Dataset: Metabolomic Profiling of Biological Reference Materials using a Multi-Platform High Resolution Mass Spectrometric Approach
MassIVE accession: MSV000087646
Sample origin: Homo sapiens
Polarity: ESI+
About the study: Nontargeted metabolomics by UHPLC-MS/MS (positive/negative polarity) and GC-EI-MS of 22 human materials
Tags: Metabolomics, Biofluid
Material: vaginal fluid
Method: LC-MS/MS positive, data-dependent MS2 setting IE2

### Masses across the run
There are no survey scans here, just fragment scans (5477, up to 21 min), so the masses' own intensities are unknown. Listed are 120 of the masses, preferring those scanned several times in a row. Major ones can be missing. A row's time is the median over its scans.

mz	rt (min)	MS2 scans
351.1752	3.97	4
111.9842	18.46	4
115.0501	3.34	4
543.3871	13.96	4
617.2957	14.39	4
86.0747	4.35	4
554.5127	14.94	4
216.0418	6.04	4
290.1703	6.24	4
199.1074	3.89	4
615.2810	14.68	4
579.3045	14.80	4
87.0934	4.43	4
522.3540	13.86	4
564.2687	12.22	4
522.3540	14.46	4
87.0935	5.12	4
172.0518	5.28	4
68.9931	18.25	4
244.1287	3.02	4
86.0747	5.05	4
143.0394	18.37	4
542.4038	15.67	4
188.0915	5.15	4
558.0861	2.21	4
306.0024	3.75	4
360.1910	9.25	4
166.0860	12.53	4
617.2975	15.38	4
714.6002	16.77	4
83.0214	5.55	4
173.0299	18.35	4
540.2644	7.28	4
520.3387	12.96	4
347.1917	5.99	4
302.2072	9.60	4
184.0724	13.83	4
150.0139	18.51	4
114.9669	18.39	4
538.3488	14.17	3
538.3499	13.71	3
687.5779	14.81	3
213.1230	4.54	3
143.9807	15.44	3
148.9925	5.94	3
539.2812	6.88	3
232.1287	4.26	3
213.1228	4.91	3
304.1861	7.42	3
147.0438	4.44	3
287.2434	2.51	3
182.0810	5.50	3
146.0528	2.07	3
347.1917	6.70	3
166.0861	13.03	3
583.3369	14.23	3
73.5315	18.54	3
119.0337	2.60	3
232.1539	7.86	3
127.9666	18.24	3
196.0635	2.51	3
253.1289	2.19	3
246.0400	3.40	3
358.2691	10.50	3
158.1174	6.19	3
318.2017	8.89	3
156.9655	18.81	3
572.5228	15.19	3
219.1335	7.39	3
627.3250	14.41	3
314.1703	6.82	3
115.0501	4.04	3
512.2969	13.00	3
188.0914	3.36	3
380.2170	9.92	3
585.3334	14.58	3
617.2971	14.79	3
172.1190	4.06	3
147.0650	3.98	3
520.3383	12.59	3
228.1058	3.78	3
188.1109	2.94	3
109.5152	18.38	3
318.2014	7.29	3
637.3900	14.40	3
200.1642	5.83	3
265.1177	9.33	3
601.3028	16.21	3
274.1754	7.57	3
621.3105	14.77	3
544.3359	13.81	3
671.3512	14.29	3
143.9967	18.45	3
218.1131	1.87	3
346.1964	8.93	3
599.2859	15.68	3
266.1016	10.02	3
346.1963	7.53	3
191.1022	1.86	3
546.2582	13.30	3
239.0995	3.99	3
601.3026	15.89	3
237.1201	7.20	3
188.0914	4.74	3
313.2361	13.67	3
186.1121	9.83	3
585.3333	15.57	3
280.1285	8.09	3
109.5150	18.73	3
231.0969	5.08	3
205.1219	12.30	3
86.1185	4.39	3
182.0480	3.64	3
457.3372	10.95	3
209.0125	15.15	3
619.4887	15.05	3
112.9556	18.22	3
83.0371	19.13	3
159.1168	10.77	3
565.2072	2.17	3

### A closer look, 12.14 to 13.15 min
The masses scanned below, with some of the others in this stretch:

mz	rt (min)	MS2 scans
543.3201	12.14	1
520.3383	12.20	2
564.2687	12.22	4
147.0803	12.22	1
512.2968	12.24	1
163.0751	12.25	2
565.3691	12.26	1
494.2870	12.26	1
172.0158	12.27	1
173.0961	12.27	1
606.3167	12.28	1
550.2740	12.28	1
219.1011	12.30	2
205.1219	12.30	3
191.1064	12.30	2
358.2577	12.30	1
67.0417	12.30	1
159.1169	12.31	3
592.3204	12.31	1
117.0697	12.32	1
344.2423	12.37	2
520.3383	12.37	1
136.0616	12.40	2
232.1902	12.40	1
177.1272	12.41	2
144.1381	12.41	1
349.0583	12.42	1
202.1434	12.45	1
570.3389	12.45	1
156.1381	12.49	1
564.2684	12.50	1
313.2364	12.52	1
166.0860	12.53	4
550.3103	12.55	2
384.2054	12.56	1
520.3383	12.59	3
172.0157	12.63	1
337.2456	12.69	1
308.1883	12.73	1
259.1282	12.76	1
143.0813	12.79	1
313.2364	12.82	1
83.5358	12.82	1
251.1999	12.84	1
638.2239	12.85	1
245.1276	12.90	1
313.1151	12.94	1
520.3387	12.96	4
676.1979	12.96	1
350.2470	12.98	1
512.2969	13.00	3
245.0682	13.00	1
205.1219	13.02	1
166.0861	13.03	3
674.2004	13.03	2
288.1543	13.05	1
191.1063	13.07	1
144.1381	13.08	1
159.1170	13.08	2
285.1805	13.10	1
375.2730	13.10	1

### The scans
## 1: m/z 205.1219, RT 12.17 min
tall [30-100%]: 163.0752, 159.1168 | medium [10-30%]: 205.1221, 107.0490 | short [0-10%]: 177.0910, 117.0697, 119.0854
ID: Composition C13H17O2+; not identified further. Likely class: Phenylpropanoic acids.
Peak assignments:
  107.0490: C7H7O+ (C6H10O lost)
  117.0697: C9H9+ (C4H8O2 lost)
  119.0854: C9H11+ (C4H6O2 lost)
  159.1168: C12H15+ (CH2O2 lost)
  163.0752: C10H11O2+ (C3H6 lost)
  177.0910: C11H13O2+ (C2H4 lost)
  205.1221: precursor

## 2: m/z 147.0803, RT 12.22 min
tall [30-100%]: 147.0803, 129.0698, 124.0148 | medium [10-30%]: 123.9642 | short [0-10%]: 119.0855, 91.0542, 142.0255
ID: Composition C10H11O+; not identified further.
Peak assignments:
  91.0542: C7H7+ (C3H4O lost)
  119.0855: C9H11+ (CO lost)
  129.0698: C10H9+ (H2O lost)
  147.0803: precursor
Chance of each structure for C10H10O [M+H]+:
  2-Tetralone, O=C1CCc2ccccc2C1: 15%
  none of these: 85%

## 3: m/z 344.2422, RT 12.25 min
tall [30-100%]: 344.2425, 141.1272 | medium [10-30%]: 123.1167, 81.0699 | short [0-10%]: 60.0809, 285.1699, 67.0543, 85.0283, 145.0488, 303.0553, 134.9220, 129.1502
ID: Likely formula C18H33NO5 ([M+H]+, ion C18H34NO5+).
Peak assignments:
  60.0809: C3H10N+
  67.0543: C5H7+
  81.0699: C6H9+
  85.0283: C4H5O2+
  123.1167: C9H15+
  141.1272: C9H17O+
  145.0488: C6H9O4+
  285.1699: C15H25O5+ (C3H9N lost)
  344.2425: precursor

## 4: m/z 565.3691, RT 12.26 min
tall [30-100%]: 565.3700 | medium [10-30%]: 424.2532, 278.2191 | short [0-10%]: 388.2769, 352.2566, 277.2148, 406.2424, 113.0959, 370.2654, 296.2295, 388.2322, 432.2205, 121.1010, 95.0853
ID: Ion formula probably C30H54NaO8+. Another ion of the same compound would help confirm this.

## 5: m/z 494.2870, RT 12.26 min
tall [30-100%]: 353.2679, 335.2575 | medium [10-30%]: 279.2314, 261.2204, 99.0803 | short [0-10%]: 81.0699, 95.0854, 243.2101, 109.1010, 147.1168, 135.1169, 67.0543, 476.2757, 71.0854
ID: Composition C23H45NO8P+; not identified further. Likely class: Glycerophospholipids.
Peak assignments:
  67.0543: C5H7+
  71.0854: C5H11+
  81.0699: C6H9+
  95.0854: C7H11+
  99.0803: C6H11O+
  109.1010: C8H13+
  135.1169: C10H15+
  147.1168: C11H15+
  243.2101: C18H27+
  261.2204: C18H29O+
  279.2314: C18H31O2+
  335.2575: C21H35O3+
  353.2679: C21H37O4+
  476.2757: C23H43NO7P+ (H2O lost)

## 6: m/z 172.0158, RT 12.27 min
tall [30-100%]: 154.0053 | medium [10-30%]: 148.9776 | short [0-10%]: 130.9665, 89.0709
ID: Likely formula C7H6ClNO2 ([M+H]+, ion C7H7ClNO2+). Likely class: Benzene and substituted derivatives.
Peak assignments:
  154.0053: C7H5ClNO+ (H2O lost)
Chance of each structure for C7H6ClNO2 [M+H]+:
  2-amino-5-chlorobenzoic acid, Nc1ccc(Cl)cc1C(=O)O: 22%
  2-Amino-3-chlorobenzoic acid, Nc1c(Cl)cccc1C(=O)O: 12%
  2-Amino-4-chlorobenzoic acid, Nc1cc(Cl)ccc1C(=O)O: 12%
  none of these: 54%

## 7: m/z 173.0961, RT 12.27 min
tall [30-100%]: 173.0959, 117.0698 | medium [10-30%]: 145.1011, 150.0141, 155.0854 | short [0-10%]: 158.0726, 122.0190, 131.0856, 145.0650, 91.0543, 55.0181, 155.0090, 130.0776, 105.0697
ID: Composition C12H13O+; not identified further. Possibly formed in the source.
Peak assignments:
  55.0181: C3H3O+
  91.0543: C7H7+ (C5H6O lost)
  105.0697: C8H9+ (C4H4O lost)
  117.0698: C9H9+ (C3H4O lost)
  131.0856: C10H11+ (C2H2O lost)
  145.0650: C10H9O+ (C2H4 lost)
  145.1011: C11H13+ (CO lost)
  155.0854: C12H11+ (H2O lost)
  158.0726: C11H10O+•
  173.0959: precursor

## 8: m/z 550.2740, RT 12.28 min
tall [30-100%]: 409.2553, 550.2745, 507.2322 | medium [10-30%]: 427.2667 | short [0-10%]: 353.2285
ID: Losses from the precursor: C2H8NO4P to 409.2553. Tentative formulas, best first: C27H40N3O9+ 0.09.

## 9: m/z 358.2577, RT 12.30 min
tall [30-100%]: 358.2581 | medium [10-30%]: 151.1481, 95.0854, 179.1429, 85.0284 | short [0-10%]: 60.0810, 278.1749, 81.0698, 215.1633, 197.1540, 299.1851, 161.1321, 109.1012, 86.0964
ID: Fragments are those of a acylcarnitine. Mass fits CAR 12:1;O, C19H35NO5, as [M+H]+.
Peak assignments:
  60.0810: C3H10N+
  81.0698: C6H9+
  85.0284: C4H5O2+
  86.0964: C5H12N+
  95.0854: C7H11+
  109.1012: C8H13+
  151.1481: C11H19+
  161.1321: C12H17+
  179.1429: C12H19O+
  197.1540: C12H21O2+
  215.1633: C12H23O3+
  278.1749: C16H24NO3+
  299.1851: C16H27O5+ (C3H9N lost)
  358.2581: precursor

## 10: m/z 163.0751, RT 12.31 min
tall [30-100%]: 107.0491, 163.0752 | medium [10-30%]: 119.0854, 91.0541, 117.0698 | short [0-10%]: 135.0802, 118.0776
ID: Composition C10H11O2+; not identified further. Possibly formed in the source.
Peak assignments:
  91.0541: C7H7+ (C3H4O2 lost)
  107.0491: C7H7O+ (C3H4O lost)
  117.0698: C9H9+ (CH2O2 lost)
  119.0854: C9H11+ (CO2 lost)
  135.0802: C9H11O+ (CO lost)
  163.0752: precursor

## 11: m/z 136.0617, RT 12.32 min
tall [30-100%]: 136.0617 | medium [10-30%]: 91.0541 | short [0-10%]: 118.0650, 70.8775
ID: Ion formula probably C5H6N5+.

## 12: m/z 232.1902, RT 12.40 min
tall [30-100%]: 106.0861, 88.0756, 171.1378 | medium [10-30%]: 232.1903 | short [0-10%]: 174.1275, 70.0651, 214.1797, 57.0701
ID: [M+H]+ of C12H25NO3, probably N,N-bis(2-hydroxyethyl)octanamide, CCCCCCCC(=O)N(CCO)CCO. Likely class: Fatty Acyls.
Peak assignments:
  57.0701: C4H9+ (*CCCC)
  70.0651: C4H8N+
  88.0756: C4H10NO+
  106.0861: C4H12NO2+ (*N(CCO)CCO)
  171.1378: C10H19O2+ (C2H7NO lost)
  214.1797: C12H24NO2+ (H2O lost)
  232.1903: precursor
Chance of each structure for C12H25NO3 [M+H]+:
  N,N-bis(2-hydroxyethyl)octanamide, CCCCCCCC(=O)N(CCO)CCO: 78%
  none of these: 22%

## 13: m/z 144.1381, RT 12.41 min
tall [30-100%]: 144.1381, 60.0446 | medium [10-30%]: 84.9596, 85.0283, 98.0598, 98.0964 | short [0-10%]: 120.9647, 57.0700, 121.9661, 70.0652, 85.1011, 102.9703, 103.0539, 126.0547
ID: Likely formula C8H17NO ([M+H]+, ion C8H18NO+).
Peak assignments:
  57.0700: C4H9+ (C4H9NO lost)
  60.0446: C2H6NO+ (C6H12 lost)
  70.0652: C4H8N+ (C4H10O lost)
  85.1011: C6H13+ (C2H5NO lost)
  98.0964: C6H12N+ (C2H6O lost)
  144.1381: precursor
Chance of each structure for C8H17NO [M+H]+:
  N-hexylacetamide, CCCCCCNC(C)=O: 10%
  none of these: 90%

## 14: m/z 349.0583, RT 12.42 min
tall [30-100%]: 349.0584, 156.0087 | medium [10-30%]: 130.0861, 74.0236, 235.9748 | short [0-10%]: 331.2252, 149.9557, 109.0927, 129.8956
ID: Fragments with one fitting formula: 130.0861 C6H12NO2+, 74.0236 C2H4NO2+.

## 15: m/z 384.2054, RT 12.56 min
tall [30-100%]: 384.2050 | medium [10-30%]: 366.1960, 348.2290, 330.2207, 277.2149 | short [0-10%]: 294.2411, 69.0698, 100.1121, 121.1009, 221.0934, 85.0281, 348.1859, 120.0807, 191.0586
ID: Losses from the precursor: H2O to 366.1960, HCl to 348.2290. Fragments with one fitting formula: 121.1009 C9H13+, 120.0807 C8H10N+, 100.1121 C6H14N+, 85.0281 C4H5O2+, 69.0698 C5H9+. Commonly read as 120.0807 (phenylalanine immonium), though other structures fit.

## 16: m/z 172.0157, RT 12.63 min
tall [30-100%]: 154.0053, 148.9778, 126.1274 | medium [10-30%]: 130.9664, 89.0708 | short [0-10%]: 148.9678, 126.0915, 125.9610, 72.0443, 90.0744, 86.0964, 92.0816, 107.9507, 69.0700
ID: Likely formula C7H6ClNO2 ([M+H]+, ion C7H7ClNO2+).

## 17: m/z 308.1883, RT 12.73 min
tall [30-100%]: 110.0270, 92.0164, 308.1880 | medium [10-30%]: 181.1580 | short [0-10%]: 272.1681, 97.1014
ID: Ion formula probably C14H30NO4S+.
Peak assignments:
  92.0164: C2H6NOS+
  97.1014: C7H13+
  110.0270: C2H8NO2S+
  181.1580: C12H21O+
  272.1681: C14H26NO2S+ (2 H2O lost)
  308.1880: precursor

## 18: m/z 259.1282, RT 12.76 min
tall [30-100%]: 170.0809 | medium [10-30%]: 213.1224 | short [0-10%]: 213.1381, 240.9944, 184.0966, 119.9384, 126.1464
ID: Likely formula C11H18N2O5 ([M+H]+, ion C11H19N2O5+).
Peak assignments:
  170.0809: C8H12NO3+ (C3H7NO2 lost)
  184.0966: C9H14NO3+ (C2H5NO2 lost)
  213.1224: C10H17N2O3+ (CH2O2 lost)

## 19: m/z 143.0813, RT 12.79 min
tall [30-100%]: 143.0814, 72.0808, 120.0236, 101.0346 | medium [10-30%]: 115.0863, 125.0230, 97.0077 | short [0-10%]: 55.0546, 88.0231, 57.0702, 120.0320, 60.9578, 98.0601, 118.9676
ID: Likely formula C6H10N2O2 ([M+H]+, ion C6H11N2O2+).
Peak assignments:
  55.0546: C4H7+ (C2H4N2O2 lost)
  57.0702: C4H9+ (C2H2N2O2 lost)
  72.0808: C4H10N+ (C2HNO2 lost)
  98.0601: C5H8NO+ (CH3NO lost)
  101.0346: C3H5N2O2+ (C3H6 lost)
  115.0863: C5H11N2O+ (CO lost)
  143.0814: precursor
Chance of each structure for C6H10N2O2 [M+H]+:
  4-hydroxy-5-propan-2-yl-1,3-dihydroimidazol-2-one, CC(C)c1[nH]c(=O)[nH]c1O: 35%
  none of these: 65%

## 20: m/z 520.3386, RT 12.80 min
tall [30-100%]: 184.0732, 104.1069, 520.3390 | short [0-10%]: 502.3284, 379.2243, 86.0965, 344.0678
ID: [M+H]+ of LPC 18:2, C26H50NO7P (rule-based lipid annotation). The chain is known only by its carbons and double bonds.
Peak assignments:
  86.0965: C5H12N+
  104.1069: C5H14NO+
  184.0732: C5H15NO4P+
  379.2243: C18H36O6P+
  502.3284: C26H49NO6P+ (H2O lost)
  520.3390: precursor

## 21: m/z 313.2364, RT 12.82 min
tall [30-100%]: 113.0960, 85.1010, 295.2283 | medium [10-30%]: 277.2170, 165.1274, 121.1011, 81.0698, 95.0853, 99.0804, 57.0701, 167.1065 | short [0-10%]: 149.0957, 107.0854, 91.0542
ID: Composition C18H33O4+; not identified further.
Peak assignments:
  57.0701: C4H9+
  81.0698: C6H9+
  85.1010: C6H13+
  91.0542: C7H7+
  95.0853: C7H11+
  99.0804: C6H11O+
  107.0854: C8H11+
  113.0960: C7H13O+
  121.1011: C9H13+
  149.0957: C10H13O+
  165.1274: C11H17O+
  167.1065: C10H15O2+
Chance of each structure for C18H32O4 [M+H]+:
  10,12-dioxooctadecanoic acid, CCCCCCC(=O)CC(=O)CCCCCCCCC(=O)O: 11%
  none of these: 89%

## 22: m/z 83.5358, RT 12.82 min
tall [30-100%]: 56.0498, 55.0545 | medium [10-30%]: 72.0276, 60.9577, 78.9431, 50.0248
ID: No confident match or formula.

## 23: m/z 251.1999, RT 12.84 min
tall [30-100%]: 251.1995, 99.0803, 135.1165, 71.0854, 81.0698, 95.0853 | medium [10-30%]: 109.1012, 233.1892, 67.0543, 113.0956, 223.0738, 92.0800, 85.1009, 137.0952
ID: Composition C16H27O2+; not identified further.
Peak assignments:
  67.0543: C5H7+
  71.0854: C5H11+
  81.0698: C6H9+
  85.1009: C6H13+
  95.0853: C7H11+
  99.0803: C6H11O+
  109.1012: C8H13+
  113.0956: C7H13O+
  135.1165: C10H15+
  137.0952: C9H13O+
  233.1892: C16H25O+ (H2O lost)
  251.1995: precursor

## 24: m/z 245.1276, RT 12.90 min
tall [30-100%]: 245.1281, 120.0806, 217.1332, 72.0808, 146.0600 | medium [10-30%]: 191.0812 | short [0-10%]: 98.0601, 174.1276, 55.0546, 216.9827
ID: Composition C14H17N2O2+; not identified further.
Peak assignments:
  55.0546: C4H7+
  72.0808: C4H10N+
  98.0601: C5H8NO+
  120.0806: C8H10N+
  146.0600: C9H8NO+ (C5H9NO lost)
  174.1276: C12H16N+ (C2HNO2 lost)
  191.0812: C10H11N2O2+ (C4H6 lost)
  217.1332: C13H17N2O+ (CO lost)
  245.1281: precursor

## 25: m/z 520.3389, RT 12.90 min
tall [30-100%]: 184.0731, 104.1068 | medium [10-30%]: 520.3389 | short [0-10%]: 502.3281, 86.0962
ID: Fragments are those of a lysophosphatidylcholine. Mass fits LPC 18:2, C26H50NO7P, as [M+H]+.
Peak assignments:
  86.0962: C5H12N+
  104.1068: C5H14NO+
  184.0731: C5H15NO4P+
  502.3281: C26H49NO6P+ (H2O lost)
  520.3389: precursor

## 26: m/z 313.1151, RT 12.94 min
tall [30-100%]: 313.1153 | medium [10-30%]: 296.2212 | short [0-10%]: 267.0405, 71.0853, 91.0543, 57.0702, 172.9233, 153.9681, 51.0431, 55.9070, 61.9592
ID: Composition C15H18N2NaO4+; not identified further. Another ion of the same compound would help confirm this.

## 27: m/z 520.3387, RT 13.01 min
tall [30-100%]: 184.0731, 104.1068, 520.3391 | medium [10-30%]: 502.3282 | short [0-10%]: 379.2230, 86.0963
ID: Lipid: LPC 18:2 (C26H50NO7P, [M+H]+).
Peak assignments:
  86.0963: C5H12N+
  104.1068: C5H14NO+
  184.0731: C5H15NO4P+
  379.2230: C18H36O6P+
  502.3282: C26H49NO6P+ (H2O lost)
  520.3391: precursor

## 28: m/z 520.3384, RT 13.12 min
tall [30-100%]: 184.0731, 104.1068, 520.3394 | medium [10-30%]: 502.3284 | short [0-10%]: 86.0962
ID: Lipid: LPC 18:2 (C26H50NO7P, [M+H]+).
Peak assignments:
  86.0962: C5H12N+
  104.1068: C5H14NO+
  184.0731: C5H15NO4P+
  502.3284: C26H49NO6P+ (H2O lost)
  520.3394: precursor

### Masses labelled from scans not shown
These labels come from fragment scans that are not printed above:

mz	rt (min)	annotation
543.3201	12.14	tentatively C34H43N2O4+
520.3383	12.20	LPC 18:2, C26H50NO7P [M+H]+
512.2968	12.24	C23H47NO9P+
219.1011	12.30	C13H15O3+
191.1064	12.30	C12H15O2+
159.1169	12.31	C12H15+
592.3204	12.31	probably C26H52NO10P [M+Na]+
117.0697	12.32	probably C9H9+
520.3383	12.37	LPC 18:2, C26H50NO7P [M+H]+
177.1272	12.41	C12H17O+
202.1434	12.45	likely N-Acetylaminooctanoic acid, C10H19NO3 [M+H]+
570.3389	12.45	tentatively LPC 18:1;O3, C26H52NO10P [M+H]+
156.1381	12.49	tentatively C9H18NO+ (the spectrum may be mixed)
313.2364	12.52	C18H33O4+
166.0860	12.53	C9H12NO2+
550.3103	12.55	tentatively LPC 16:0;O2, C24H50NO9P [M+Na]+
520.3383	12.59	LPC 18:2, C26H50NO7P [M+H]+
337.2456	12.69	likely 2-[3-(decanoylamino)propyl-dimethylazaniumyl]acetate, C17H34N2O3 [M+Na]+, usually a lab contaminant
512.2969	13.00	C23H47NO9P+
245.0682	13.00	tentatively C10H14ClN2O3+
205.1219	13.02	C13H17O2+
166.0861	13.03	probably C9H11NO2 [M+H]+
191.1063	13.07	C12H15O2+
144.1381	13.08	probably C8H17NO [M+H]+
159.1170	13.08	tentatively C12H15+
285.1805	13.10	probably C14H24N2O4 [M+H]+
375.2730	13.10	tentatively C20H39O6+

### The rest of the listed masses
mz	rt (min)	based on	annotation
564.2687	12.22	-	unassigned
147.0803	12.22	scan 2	C10H11O+
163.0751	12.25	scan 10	C10H11O2+
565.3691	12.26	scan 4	tentatively C30H54NaO8+
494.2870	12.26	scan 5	C23H45NO8P+
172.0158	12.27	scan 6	probably C7H6ClNO2 [M+H]+
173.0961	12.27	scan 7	C12H13O+
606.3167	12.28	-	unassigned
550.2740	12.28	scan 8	unassigned
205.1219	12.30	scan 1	C13H17O2+
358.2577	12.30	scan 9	CAR 12:1;O, C19H35NO5 [M+H]+
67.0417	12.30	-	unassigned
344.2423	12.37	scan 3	probably C18H33NO5 [M+H]+
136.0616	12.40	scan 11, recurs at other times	tentatively C5H6N5+ (perhaps background, or a peak's tail)
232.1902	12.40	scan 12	likely N,N-bis(2-hydroxyethyl)octanamide, C12H25NO3 [M+H]+, usually a lab contaminant
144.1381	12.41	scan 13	probably C8H17NO [M+H]+
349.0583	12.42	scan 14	unassigned
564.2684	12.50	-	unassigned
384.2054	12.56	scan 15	unassigned
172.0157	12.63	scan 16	probably C7H6ClNO2 [M+H]+
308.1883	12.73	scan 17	tentatively C14H30NO4S+
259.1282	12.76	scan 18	probably C11H18N2O5 [M+H]+
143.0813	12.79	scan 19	probably C6H10N2O2 [M+H]+
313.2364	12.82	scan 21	C18H33O4+
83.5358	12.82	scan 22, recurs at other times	unassigned (perhaps background, or a peak's tail)
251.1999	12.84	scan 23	C16H27O2+
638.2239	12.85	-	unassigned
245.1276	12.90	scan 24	C14H17N2O2+
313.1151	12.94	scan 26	probably C15H18N2NaO4+
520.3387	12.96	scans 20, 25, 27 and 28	LPC 18:2, C26H50NO7P [M+H]+
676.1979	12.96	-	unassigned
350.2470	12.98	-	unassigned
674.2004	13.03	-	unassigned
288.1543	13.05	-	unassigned